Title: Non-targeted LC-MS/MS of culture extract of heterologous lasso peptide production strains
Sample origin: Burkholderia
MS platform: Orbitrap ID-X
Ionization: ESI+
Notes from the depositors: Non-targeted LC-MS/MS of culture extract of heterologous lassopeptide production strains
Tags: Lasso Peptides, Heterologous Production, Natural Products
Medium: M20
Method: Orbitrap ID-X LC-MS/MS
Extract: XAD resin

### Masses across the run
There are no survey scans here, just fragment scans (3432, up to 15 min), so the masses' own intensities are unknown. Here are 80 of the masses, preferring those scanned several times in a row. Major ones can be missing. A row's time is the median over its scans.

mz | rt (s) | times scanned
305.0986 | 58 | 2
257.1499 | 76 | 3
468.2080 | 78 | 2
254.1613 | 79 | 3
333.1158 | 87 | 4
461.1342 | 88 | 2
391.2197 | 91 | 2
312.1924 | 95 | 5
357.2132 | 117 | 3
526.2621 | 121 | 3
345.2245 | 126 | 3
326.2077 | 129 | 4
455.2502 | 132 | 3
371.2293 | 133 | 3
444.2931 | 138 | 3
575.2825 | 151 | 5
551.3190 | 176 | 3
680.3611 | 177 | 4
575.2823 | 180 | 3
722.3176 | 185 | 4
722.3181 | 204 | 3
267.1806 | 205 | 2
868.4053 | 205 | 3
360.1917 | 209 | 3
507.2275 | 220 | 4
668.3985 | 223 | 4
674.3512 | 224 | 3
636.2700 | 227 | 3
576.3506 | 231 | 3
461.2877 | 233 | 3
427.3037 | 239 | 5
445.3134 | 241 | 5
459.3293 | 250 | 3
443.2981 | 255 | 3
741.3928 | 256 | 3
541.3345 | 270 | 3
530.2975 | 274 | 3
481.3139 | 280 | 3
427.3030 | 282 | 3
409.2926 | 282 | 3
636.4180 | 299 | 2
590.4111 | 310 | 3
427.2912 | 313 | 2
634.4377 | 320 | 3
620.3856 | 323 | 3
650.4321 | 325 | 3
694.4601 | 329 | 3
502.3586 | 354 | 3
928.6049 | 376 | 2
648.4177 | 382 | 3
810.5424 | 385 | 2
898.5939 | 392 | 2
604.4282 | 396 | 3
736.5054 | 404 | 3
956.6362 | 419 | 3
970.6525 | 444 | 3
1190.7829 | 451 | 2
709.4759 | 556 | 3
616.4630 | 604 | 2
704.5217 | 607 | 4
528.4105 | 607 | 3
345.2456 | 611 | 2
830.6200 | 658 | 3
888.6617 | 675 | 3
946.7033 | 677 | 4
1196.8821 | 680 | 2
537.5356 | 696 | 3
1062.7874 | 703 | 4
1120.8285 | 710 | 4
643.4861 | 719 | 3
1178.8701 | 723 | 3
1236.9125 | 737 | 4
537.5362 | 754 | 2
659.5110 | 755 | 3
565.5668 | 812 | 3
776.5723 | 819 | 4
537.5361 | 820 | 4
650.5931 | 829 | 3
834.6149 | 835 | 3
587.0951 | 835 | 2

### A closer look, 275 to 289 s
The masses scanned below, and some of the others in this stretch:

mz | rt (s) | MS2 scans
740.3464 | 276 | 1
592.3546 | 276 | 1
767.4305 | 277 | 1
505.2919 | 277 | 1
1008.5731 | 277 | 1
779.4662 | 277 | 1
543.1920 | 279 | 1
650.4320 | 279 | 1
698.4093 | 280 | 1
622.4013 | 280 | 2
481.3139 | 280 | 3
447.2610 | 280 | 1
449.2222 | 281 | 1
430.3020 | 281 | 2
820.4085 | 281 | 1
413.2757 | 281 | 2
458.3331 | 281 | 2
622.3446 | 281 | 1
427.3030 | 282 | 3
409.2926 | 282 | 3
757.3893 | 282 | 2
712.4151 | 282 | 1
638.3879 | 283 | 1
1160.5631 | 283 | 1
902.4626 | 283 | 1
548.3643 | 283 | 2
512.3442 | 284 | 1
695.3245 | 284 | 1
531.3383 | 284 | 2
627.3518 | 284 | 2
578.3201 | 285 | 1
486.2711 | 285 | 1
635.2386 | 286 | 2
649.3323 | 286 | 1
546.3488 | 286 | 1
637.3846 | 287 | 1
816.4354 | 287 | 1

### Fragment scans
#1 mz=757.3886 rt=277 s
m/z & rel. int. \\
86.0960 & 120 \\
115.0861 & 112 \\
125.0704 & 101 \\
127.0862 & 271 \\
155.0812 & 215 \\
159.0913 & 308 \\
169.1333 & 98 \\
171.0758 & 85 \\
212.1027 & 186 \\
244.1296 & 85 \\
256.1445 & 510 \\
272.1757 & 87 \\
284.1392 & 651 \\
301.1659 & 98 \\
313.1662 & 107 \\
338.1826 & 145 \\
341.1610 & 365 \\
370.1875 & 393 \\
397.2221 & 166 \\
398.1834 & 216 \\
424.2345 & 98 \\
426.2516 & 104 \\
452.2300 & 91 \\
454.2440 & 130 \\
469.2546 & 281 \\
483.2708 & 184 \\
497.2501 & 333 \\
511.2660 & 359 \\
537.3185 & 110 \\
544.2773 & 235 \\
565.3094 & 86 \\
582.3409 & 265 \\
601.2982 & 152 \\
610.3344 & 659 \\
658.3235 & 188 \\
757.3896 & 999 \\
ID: Fragments with one fitting formula: 171.0758 C7H11N2O3+, 159.0913 C10H11N2+, 115.0861 C5H11N2O+, 86.0960 C5H12N+. Often a marker: 159.0913 (tryptophan immonium), 86.0960 (leucine or isoleucine immonium); isomers are possible. No formula scored well. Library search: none.

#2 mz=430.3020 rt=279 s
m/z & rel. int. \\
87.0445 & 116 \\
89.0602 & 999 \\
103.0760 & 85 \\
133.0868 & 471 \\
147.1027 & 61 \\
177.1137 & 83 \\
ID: Ion C19H44NO9+, likely [M+NH4]+ of C19H40O9; structure open. Class: Organooxygen compounds.
Assigned peaks:
- 103.0760 C5H11O2+
- 89.0602 C4H9O2+
- 87.0445 C4H7O2+

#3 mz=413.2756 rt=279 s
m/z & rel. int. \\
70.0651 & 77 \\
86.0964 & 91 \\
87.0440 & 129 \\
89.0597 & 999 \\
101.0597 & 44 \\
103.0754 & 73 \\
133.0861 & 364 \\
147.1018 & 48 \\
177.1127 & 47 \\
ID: Elutes with scan 2, and together they fit one molecule, C19H40O9, as [M+NH4]+ there and [M+H]+ here. The ion is then C19H41O9+.
Assigned peaks:
- 177.1127 C8H17O4+
- 147.1018 C7H15O3+
- 103.0754 C5H11O2+
- 101.0597 C5H9O2+
- 89.0597 C4H9O2+
- 87.0440 C4H7O2+

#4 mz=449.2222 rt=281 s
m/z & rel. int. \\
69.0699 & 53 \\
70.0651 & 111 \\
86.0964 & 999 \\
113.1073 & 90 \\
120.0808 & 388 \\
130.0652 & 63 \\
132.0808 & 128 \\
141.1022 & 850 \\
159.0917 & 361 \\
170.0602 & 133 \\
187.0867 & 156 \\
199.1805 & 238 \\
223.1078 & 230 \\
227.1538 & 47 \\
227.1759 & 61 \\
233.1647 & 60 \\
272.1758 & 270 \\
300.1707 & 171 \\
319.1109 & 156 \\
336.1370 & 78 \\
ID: Ion C22H33N4O4S+, likely [M+H]+ of C22H32N4O4S; structure open. Class: Polypeptides.
Assigned peaks:
- 336.1370 C16H22N3O3S+
- 319.1109 C16H19N2O3S+
- 300.1707 C17H22N3O2+
- 272.1758 C16H22N3O+
- 233.1647 C14H21N2O+
- 227.1759 C12H23N2O2+
- 227.1538 C15H19N2+
- 223.1078 C11H15N2O3+
- 199.1805 C11H23N2O+
- 187.0867 C11H11N2O+
- 159.0917 C10H11N2+
- 141.1022 C7H13N2O+
- 132.0808 C9H10N+
- 130.0652 C9H8N+
- 120.0808 C8H10N+
- 113.1073 C6H13N2+
- 86.0964 C5H12N+
- 70.0651 C4H8N+
- 69.0699 C5H9+
Ranked candidates for C22H32N4O4S [M+H]+:
- CCC(C)C(N)C(=O)NC(Cc1c[nH]c2ccccc12)C(=O)NC(CCSC)C(=O)O (0.18)
- CSCCC(NC(=O)C(Cc1c[nH]c2ccccc12)NC(=O)C(N)CC(C)C)C(=O)O (0.05)
- something else (0.77)

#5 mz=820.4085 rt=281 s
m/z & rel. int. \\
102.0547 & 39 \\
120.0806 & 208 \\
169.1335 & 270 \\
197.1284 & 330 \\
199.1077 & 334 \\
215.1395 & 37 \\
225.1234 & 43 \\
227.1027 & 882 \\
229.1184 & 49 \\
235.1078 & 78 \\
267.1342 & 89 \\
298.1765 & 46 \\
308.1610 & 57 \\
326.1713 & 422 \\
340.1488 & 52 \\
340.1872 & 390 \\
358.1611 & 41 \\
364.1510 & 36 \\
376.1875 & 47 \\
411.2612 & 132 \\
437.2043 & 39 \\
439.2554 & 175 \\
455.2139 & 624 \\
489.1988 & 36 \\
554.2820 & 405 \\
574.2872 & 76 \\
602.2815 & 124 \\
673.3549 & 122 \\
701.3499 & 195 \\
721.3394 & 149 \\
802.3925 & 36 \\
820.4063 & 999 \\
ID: Fragments with one fitting formula: 169.1335 C9H17N2O+, 120.0806 C8H10N+. Often a marker: 120.0806 (phenylalanine immonium); isomers are possible. No formula scored well. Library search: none.

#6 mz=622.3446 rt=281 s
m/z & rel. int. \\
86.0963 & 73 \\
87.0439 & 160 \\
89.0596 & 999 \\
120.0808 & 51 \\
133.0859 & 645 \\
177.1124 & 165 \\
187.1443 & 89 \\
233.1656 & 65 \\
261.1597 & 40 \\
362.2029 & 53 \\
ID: Fragments with one fitting formula: 120.0808 C8H10N+, 89.0596 C4H9O2+, 87.0439 C4H7O2+, 86.0963 C5H12N+. Often a marker: 89.0596 (polyethylene glycol unit); isomers are possible. No formula scored well. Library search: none.

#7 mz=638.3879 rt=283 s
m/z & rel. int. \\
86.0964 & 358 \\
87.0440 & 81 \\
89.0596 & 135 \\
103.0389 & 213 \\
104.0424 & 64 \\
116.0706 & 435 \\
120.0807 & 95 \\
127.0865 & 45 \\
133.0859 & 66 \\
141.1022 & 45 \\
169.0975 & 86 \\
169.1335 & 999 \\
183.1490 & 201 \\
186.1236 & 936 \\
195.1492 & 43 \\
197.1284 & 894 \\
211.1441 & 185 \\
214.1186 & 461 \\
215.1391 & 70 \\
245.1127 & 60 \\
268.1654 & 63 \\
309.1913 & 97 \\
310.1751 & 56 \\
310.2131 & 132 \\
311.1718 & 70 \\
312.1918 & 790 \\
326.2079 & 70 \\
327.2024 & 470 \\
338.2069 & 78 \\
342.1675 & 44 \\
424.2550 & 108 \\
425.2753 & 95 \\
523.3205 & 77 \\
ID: Ion formula probably C30H52N7O8+.
Assigned peaks:
- 425.2753 C21H37N4O5+
- 424.2550 C20H34N5O5+
- 342.1675 C16H20N7O2+
- 338.2069 C17H28N3O4+
- 311.1718 C14H23N4O4+
- 310.2131 C16H28N3O3+
- 310.1751 C15H24N3O4+
- 268.1654 C13H22N3O3+
- 245.1127 C10H17N2O5+
- 215.1391 C10H19N2O3+
- 214.1186 C9H16N3O3+
- 211.1441 C11H19N2O2+
- 197.1284 C10H17N2O2+
- 195.1492 C11H19N2O+
- 186.1236 C8H16N3O2+
- 183.1490 C10H19N2O+
- 169.1335 C9H17N2O+
- 169.0975 C8H13N2O2+
- 141.1022 C7H13N2O+
- 127.0865 C6H11N2O+
- 120.0807 C8H10N+
- 116.0706 C5H10NO2+
- 103.0389 C4H7O3+
- 87.0440 C4H7O2+
- 86.0964 C5H12N+

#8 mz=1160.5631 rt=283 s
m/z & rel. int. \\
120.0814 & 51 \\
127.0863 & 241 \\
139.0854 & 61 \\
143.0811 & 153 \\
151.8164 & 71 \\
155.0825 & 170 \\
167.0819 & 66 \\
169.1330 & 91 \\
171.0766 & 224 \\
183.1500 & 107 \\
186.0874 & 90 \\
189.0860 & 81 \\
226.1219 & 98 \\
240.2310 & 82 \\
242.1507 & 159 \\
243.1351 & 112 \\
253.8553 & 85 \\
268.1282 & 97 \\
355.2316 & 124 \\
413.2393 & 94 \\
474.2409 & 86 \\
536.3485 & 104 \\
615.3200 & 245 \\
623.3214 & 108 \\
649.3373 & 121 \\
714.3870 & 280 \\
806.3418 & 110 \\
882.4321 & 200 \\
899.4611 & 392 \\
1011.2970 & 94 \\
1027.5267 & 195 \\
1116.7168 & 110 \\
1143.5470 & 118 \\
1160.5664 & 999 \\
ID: Fragments with one fitting formula: 171.0766 C7H11N2O3+, 143.0811 C6H11N2O2+, 120.0814 C8H10N+. No formula scored well. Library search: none.

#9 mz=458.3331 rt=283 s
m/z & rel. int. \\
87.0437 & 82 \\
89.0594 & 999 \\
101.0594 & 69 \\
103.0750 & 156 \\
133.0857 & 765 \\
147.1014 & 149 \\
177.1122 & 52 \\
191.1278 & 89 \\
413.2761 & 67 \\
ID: Ion C21H48NO9+, likely [M+NH4]+ of C21H44O9; structure open. Class: Organooxygen compounds.
Assigned peaks:
- 413.2761 C19H41O9+
- 191.1278 C9H19O4+
- 177.1122 C8H17O4+
- 147.1014 C7H15O3+
- 103.0750 C5H11O2+
- 101.0594 C5H9O2+
- 89.0594 C4H9O2+
- 87.0437 C4H7O2+

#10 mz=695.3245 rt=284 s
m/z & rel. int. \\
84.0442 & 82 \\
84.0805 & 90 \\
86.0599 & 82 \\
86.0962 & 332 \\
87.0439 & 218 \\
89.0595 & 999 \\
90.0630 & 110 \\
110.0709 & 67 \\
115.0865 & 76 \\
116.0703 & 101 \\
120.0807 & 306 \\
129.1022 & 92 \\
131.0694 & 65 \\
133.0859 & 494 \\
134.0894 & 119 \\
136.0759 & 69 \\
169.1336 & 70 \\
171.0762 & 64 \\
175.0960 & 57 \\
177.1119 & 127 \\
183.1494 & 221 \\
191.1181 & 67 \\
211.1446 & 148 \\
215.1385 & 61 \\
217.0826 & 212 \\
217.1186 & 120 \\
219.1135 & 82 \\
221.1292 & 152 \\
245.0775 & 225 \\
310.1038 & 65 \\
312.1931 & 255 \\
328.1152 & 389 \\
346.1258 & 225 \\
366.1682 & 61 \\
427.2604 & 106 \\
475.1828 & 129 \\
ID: Fragments with one fitting formula: 171.0762 C7H11N2O3+, 169.1336 C9H17N2O+, 136.0759 C8H10NO+, 129.1022 C6H13N2O+, 120.0807 C8H10N+, 116.0703 C5H10NO2+, 115.0865 C5H11N2O+, 110.0709 C5H8N3+, 89.0595 C4H9O2+, 87.0439 C4H7O2+, 86.0962 C5H12N+, 86.0599 C4H8NO+, 84.0805 C5H10N+, 84.0442 C4H6NO+. Often a marker: 120.0807 (phenylalanine immonium), 89.0595 (polyethylene glycol unit), 86.0962 (leucine or isoleucine immonium); isomers are possible. No formula scored well. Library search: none.

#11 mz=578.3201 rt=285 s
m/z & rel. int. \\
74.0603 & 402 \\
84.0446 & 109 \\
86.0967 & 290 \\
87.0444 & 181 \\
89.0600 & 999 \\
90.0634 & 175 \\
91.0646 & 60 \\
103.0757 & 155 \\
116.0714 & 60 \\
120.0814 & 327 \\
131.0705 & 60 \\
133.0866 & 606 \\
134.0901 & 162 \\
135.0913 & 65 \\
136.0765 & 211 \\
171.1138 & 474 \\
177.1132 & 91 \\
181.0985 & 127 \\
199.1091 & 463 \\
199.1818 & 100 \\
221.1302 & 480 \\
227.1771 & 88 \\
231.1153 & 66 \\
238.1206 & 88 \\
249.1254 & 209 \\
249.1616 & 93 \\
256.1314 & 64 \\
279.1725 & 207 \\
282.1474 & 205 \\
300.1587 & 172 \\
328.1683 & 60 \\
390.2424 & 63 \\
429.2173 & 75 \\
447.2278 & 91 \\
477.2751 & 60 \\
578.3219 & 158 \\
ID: Fragments with one fitting formula: 131.0705 C6H11O3+, 120.0814 C8H10N+, 103.0757 C5H11O2+, 89.0600 C4H9O2+, 87.0444 C4H7O2+, 86.0967 C5H12N+, 84.0446 C4H6NO+, 74.0603 C3H8NO+. Often a marker: 120.0814 (phenylalanine immonium), 89.0600 (polyethylene glycol unit), 86.0967 (leucine or isoleucine immonium); isomers are possible. No formula scored well. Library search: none.

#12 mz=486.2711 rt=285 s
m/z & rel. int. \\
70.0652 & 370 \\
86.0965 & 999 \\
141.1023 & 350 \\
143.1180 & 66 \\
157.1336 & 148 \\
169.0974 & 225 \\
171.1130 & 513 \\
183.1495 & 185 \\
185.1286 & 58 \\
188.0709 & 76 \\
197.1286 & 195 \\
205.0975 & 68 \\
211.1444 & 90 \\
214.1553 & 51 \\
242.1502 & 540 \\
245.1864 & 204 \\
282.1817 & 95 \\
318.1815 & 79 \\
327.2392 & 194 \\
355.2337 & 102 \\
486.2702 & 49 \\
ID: Ion C25H36N5O5+, likely [M+H]+ of C25H35N5O5; structure open.
Assigned peaks:
- 486.2702 precursor
- 355.2337 C17H31N4O4+
- 327.2392 C16H31N4O3+
- 318.1815 C17H24N3O3+
- 282.1817 C14H24N3O3+
- 245.1864 C12H25N2O3+
- 242.1502 C11H20N3O3+
- 214.1553 C10H20N3O2+
- 211.1444 C11H19N2O2+
- 205.0975 C11H13N2O2+
- 197.1286 C10H17N2O2+
- 188.0709 C11H10NO2+
- 185.1286 C9H17N2O2+
- 183.1495 C10H19N2O+
- 171.1130 C8H15N2O2+
- 169.0974 C8H13N2O2+
- 157.1336 C8H17N2O+
- 143.1180 C7H15N2O+
- 141.1023 C7H13N2O+
- 86.0965 C5H12N+
- 70.0652 C4H8N+

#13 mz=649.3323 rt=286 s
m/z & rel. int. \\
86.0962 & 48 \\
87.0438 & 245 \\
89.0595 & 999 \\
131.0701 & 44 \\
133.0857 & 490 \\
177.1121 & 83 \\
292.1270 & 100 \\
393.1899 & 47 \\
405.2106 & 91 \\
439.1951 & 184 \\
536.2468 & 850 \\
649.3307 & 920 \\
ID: [M+Na]+ of C32H46N6O7; a weak lead is Isoleucine, L-prolyl-phenylalanyl-prolylglycyl-prolyl-, CCC(C)C(NC(=O)C1CCCN1C(=O)CNC(=O)C1CCCN1C(=O)C(Cc1ccccc1)NC(=O)C1CCCN1)C(=O)O or something close to it. A better scan would help confirm this.
Assigned peaks:
- 649.3307 precursor
- 536.2468 C26H35N5NaO6+
- 292.1270 C12H19N3NaO4+
- 131.0701 C6H11O3+
- 87.0438 C4H7O2+
- 86.0962 C5H12N+

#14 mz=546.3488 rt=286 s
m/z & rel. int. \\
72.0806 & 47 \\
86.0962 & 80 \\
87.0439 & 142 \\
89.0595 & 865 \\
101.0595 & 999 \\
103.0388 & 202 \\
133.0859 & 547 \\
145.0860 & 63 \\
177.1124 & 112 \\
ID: Ion C24H52NO12+, likely [M+NH4]+ of C24H48O12; structure open. Class: Carboxylic acids and derivatives. A better scan would help confirm this.
Assigned peaks:
- 177.1124 C8H17O4+
- 145.0860 C7H13O3+
- 103.0388 C4H7O3+
- 101.0595 C5H9O2+
- 89.0595 C4H9O2+
- 87.0439 C4H7O2+

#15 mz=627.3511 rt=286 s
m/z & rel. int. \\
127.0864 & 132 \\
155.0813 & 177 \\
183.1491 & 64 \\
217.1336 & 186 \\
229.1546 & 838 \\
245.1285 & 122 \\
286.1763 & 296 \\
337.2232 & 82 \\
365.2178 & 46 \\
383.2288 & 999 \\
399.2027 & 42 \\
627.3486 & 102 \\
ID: Appears at about the same time as scan 13, and together they fit one molecule, C32H46N6O7, as [M+Na]+ there and [M+H]+ here. Likely Isoleucine, L-prolyl-phenylalanyl-prolylglycyl-prolyl-, CCC(C)C(NC(=O)C1CCCN1C(=O)CNC(=O)C1CCCN1C(=O)C(Cc1ccccc1)NC(=O)C1CCCN1)C(=O)O or a close isomer (C32H46N6O7, [M+H]+). Class: Polypeptides.
Assigned peaks:
- 627.3486 precursor
- 399.2027 C21H27N4O4+
- 383.2288 C18H31N4O5+
- 365.2178 C18H29N4O4+
- 286.1763 C13H24N3O4+
- 245.1285 C14H17N2O2+
- 229.1546 C11H21N2O3+
- 217.1336 C13H17N2O+
- 183.1491 C10H19N2O+
- 155.0813 C7H11N2O2+
- 127.0864 C6H11N2O+

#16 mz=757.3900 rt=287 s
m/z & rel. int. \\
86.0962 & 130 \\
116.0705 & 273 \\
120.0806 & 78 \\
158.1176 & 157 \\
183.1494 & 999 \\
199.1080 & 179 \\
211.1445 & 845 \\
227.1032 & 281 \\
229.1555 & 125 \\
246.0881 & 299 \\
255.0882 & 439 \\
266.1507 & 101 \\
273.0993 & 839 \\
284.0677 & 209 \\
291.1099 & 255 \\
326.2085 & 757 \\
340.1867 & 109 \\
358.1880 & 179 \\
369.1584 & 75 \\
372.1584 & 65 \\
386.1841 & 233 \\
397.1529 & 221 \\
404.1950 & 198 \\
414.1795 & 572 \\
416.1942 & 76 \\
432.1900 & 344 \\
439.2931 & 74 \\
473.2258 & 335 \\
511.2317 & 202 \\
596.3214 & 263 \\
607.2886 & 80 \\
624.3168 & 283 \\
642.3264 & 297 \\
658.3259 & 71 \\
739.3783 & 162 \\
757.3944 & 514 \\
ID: Mass differences fit H2O to 739.3783. Fragments with one fitting formula: 158.1176 C8H16NO2+, 120.0806 C8H10N+, 116.0705 C5H10NO2+, 86.0962 C5H12N+. Candidate ion formulas, none certain: C40H57N2O12+, score 0.13. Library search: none.

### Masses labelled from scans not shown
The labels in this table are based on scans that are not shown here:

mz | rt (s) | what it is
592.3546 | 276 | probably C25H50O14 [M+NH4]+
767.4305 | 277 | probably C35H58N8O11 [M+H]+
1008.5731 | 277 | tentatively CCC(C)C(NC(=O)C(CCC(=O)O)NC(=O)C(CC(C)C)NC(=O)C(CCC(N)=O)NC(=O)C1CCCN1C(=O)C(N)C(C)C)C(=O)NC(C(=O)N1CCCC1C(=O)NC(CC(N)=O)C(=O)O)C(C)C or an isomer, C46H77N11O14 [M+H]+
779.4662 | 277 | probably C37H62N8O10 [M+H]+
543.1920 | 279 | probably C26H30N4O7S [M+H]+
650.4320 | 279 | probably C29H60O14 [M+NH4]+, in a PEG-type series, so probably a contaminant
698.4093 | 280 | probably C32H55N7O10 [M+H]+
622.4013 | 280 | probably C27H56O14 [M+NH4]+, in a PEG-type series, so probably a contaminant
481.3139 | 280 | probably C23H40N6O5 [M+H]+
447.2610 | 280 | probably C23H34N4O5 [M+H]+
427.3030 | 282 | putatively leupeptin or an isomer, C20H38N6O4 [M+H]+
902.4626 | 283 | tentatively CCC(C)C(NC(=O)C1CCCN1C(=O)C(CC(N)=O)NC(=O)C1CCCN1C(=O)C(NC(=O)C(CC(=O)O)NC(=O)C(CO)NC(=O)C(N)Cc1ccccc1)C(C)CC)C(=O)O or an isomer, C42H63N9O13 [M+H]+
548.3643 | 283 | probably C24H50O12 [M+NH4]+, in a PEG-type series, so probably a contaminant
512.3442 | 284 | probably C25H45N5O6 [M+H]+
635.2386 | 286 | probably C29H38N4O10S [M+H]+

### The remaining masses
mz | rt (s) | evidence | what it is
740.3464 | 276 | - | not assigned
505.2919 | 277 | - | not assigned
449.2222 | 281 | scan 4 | probably C22H32N4O4S [M+H]+
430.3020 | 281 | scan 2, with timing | probably [M+NH4]+ of the molecule that gives 413.2757 (C19H40O9), in a PEG-type series, so probably a contaminant
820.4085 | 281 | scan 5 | not assigned
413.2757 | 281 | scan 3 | probably C19H40O9 [M+H]+, in a PEG-type series, so probably a contaminant
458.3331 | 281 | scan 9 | probably C21H44O9 [M+NH4]+, in a PEG-type series, so probably a contaminant
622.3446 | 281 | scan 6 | not assigned
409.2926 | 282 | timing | probably [M+H-H2O]+ of the molecule that gives 427.3030 (putatively leupeptin or an isomer)
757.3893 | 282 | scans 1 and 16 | not assigned
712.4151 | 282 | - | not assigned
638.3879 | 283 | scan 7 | tentatively C30H52N7O8+
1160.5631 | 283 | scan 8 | not assigned
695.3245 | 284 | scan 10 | not assigned
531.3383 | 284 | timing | probably [M+H]+ of the molecule that gives 548.3643 (C24H50O12), in a PEG-type series, so probably a contaminant
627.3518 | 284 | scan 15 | likely Isoleucine, L-prolyl-phenylalanyl-prolylglycyl-prolyl- or an isomer, C32H46N6O7 [M+H]+
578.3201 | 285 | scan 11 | not assigned
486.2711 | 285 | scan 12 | probably C25H35N5O5 [M+H]+
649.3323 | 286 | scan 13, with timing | probably [M+Na]+ of the molecule that gives 627.3518 (C32H46N6O7)
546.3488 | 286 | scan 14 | probably C24H48O12 [M+NH4]+
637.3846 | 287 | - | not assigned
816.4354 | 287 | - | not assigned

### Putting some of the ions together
- At 281 s, 2 masses probably come from one molecule, C19H40O9, in a PEG-type series, so probably a contaminant: 413.2757 [M+H]+ and 430.3020 [M+NH4]+.
- At 282 s, 2 masses probably come from one molecule, putatively leupeptin or an isomer (C20H38N6O4): 427.3030 [M+H]+ and 409.2926 [M+H-H2O]+.
- At 283 s, 2 masses probably come from one molecule, C24H50O12, in a PEG-type series, so probably a contaminant: 548.3643 [M+NH4]+ and 531.3383 [M+H]+.
- At 284 s, 2 masses probably come from one molecule, likely Isoleucine, L-prolyl-phenylalanyl-prolylglycyl-prolyl- or an isomer (C32H46N6O7): 627.3518 [M+H]+ and 649.3323 [M+Na]+.